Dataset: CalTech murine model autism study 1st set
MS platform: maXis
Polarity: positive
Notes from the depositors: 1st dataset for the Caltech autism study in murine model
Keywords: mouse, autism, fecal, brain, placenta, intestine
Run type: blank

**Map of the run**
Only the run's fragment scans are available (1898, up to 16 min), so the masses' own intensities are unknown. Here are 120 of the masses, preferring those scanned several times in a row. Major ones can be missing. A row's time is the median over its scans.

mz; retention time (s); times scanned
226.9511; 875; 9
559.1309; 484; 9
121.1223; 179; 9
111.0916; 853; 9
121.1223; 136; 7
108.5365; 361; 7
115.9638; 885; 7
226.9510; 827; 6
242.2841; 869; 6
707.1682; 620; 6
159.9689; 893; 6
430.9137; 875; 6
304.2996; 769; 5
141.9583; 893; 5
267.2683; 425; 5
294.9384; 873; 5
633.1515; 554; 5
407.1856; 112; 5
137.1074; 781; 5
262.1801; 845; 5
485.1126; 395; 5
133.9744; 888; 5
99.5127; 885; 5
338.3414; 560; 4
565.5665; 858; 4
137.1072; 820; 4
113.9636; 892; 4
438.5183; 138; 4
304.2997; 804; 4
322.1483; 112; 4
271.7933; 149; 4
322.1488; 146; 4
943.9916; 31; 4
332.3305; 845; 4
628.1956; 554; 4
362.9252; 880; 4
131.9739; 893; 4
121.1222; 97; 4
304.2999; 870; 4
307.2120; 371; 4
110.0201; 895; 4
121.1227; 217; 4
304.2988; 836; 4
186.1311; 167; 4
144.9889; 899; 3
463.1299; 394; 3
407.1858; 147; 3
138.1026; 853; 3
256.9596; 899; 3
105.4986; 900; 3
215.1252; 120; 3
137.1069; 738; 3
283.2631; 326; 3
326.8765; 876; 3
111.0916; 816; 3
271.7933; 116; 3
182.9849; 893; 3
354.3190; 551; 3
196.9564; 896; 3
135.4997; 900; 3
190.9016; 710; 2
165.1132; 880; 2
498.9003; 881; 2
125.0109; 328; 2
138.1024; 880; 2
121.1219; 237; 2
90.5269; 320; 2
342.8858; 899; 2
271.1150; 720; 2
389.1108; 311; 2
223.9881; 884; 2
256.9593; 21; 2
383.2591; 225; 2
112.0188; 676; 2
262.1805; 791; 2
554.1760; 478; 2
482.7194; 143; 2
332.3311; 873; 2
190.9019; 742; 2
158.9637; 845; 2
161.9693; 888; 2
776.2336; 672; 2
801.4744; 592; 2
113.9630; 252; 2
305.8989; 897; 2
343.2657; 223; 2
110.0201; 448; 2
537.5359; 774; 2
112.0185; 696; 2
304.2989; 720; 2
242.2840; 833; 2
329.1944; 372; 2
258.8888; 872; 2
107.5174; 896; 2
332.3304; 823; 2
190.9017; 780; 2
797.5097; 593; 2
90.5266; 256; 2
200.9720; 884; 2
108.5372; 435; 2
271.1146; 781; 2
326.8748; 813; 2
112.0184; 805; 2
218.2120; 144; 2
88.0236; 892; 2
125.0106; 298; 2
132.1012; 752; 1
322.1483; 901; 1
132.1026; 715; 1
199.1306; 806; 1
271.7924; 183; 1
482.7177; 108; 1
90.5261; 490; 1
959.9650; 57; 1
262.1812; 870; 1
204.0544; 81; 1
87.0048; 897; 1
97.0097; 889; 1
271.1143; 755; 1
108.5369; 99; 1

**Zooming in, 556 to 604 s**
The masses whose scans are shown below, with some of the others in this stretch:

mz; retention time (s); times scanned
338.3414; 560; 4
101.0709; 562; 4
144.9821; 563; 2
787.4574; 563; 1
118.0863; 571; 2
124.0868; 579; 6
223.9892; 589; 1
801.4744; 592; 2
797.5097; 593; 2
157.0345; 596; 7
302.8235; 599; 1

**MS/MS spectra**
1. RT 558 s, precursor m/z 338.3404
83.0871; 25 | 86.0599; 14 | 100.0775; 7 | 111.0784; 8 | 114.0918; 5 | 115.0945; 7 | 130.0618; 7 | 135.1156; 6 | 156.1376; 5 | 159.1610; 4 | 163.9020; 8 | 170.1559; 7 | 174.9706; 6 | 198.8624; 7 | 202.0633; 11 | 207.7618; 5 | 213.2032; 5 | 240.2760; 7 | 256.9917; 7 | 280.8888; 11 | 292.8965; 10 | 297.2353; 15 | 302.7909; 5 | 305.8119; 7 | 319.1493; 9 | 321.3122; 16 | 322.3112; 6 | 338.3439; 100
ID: Neutral losses: NH3 to 321.3122. Small ions: 114.0918 C6H12NO+, 86.0599 C4H8NO+. No confident formula. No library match.

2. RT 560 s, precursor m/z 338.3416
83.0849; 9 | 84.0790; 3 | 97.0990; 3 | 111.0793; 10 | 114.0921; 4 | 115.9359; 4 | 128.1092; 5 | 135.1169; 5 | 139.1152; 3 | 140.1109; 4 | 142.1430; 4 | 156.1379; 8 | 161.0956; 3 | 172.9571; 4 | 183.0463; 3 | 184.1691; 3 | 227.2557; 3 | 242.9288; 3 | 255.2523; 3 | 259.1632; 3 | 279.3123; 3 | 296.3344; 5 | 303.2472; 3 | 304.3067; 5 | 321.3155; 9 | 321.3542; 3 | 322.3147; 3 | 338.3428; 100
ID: Ion formula probably C22H44NO+.

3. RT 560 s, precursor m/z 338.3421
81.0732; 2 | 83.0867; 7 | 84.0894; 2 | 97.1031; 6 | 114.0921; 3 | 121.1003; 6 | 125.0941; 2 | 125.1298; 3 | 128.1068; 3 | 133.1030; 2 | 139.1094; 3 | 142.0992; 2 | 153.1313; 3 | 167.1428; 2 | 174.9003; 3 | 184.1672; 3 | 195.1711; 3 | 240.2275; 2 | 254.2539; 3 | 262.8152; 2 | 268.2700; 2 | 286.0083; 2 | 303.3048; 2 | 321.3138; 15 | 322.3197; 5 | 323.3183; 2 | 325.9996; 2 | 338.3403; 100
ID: Probably FA 22:1 amide, C22H43NO, as [M+H]+.

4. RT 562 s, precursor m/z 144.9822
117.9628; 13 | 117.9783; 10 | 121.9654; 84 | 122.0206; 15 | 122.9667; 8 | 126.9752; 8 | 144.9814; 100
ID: Likely inorganic or metal-containing ion.

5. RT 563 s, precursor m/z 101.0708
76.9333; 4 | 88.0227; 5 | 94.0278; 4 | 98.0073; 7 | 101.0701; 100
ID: Ion formula probably C4H9N2O+.

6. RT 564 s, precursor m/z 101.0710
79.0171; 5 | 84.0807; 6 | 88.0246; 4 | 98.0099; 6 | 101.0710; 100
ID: Ion formula probably C4H9N2O+. This scan alone may not settle the call.

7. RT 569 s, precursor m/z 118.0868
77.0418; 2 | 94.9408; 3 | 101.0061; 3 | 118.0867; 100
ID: Ion formula C5H12NO2+; adduct and structure open. This scan alone may not settle the call.

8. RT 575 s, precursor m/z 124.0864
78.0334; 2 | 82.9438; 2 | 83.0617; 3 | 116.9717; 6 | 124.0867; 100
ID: Ion formula probably C6H10N3+.

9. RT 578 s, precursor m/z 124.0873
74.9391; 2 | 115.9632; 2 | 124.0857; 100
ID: Ion formula probably C6H10N3+. This scan alone may not settle the call.

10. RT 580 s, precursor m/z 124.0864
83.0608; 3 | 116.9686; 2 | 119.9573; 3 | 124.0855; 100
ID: Ion formula probably C6H10N3+.

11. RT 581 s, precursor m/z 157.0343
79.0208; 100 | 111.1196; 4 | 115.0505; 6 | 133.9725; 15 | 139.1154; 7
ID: Ion formula C4H13O2S2+; adduct and structure open. This scan alone may not settle the call.
Peak assignments:
  79.0208 = C2H7OS+ (loss of C2H6OS)

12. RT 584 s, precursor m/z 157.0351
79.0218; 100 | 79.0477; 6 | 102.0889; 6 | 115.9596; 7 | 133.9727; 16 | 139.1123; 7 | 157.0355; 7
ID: Ion formula C4H13O2S2+; adduct and structure open.
Peak assignments:
  79.0218 = C2H7OS+ (loss of C2H6OS)
  157.0355 = precursor

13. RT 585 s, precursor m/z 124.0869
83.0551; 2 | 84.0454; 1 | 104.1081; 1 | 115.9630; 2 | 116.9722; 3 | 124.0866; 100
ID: Ion formula probably C6H10N3+.

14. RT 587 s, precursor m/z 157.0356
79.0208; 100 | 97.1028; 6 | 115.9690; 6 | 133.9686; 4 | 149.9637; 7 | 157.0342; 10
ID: Ion formula C4H13O2S2+; adduct and structure open. This scan alone may not settle the call.
Peak assignments:
  79.0208 = C2H7OS+ (loss of C2H6OS)
  157.0342 = precursor

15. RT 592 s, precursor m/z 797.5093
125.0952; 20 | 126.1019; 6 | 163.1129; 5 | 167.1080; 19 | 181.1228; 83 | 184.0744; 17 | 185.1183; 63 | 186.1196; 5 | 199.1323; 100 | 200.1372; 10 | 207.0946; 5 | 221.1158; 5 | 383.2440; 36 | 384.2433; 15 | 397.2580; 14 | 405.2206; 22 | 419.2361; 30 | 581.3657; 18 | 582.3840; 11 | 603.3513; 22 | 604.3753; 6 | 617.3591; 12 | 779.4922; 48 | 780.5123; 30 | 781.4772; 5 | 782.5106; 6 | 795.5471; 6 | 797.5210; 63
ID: Ion formula probably C43H73O13+.
Candidates for C43H72O13 [M+H]+, with the chance of each:
  CCC(O)CC1CCC(C(C)C(=O)OC(CC)CC2CCC(C(C)C(=O)OC(C)CC3CCC(C(C)C(=O)OC(CC)CC4CCC(C(C)C(=O)O)O4)O3)O2)O1 0.18
  not listed 0.82
Peak assignments:
  125.0952 = C8H13O+
  181.1228 = C11H17O2+
  199.1323 = C11H19O3+
  221.1158 = C13H17O3+
  383.2440 = C21H35O6+
  384.2433 = C28H32O+•
  397.2580 = C22H37O6+
  405.2206 = C30H29O+
  419.2361 = C31H31O+
  581.3657 = C32H53O9+
  779.4922 = C43H71O12+ (loss of H2O)

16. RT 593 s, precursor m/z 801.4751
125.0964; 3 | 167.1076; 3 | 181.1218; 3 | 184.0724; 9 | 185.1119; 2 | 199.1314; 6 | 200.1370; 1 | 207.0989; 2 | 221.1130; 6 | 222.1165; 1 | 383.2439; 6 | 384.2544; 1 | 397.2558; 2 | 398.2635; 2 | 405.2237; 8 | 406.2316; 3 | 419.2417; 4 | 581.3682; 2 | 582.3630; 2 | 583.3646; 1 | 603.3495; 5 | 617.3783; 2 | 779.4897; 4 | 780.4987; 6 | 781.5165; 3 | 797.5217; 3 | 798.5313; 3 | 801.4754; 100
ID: Small ions: 125.0964 C8H13O+. No confident formula. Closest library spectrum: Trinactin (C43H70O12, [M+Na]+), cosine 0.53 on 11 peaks; too weak to name it.

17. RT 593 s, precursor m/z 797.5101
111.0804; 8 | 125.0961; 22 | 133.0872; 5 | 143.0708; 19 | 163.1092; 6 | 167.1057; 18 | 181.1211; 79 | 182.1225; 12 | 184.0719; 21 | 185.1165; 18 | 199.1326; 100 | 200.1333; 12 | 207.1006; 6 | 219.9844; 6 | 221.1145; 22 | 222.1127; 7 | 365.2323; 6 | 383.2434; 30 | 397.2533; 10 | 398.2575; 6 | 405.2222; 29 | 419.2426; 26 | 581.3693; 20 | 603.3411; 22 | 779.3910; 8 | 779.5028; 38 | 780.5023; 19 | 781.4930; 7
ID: Ion formula probably C43H73O13+.
Candidates for C43H72O13 [M+H]+, with the chance of each:
  CCC(O)CC1CCC(C(C)C(=O)OC(CC)CC2CCC(C(C)C(=O)OC(C)CC3CCC(C(C)C(=O)OC(CC)CC4CCC(C(C)C(=O)O)O4)O3)O2)O1 0.18
  not listed 0.82
Peak assignments:
  111.0804 = C7H11O+
  125.0961 = C8H13O+
  143.0708 = C7H11O3+
  167.1057 = C10H15O2+
  181.1211 = C11H17O2+
  185.1165 = C10H17O3+
  199.1326 = C11H19O3+
  207.1006 = C12H15O3+
  365.2323 = C21H33O5+
  383.2434 = C21H35O6+
  397.2533 = C29H33O+
  405.2222 = C30H29O+
  419.2426 = C24H35O6+
  581.3693 = C32H53O9+
  780.5023 = C43H72O12+•

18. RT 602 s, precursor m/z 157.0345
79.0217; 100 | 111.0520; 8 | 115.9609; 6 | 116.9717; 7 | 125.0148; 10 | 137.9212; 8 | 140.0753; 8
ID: Ion formula C4H13O2S2+; adduct and structure open.
Peak assignments:
  79.0217 = C2H7OS+ (loss of C2H6OS)

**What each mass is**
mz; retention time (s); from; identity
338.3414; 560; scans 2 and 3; likely FA 22:1 amide, C22H43NO [M+H]+, usually a lab contaminant
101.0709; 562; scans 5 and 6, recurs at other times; tentatively C4H9N2O+ (perhaps background, or a peak's tail)
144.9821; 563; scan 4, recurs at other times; probably an inorganic or metal-containing ion (perhaps background, or a peak's tail)
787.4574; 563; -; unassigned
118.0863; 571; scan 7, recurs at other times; probably C5H12NO2+ (perhaps background, or a peak's tail)
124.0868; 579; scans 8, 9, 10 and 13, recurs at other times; tentatively C6H10N3+ (perhaps background, or a peak's tail)
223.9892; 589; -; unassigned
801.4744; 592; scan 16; unassigned
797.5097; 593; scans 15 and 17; tentatively C43H73O13+
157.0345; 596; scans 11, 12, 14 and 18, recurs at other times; probably C4H13O2S2+ (perhaps background, or a peak's tail)
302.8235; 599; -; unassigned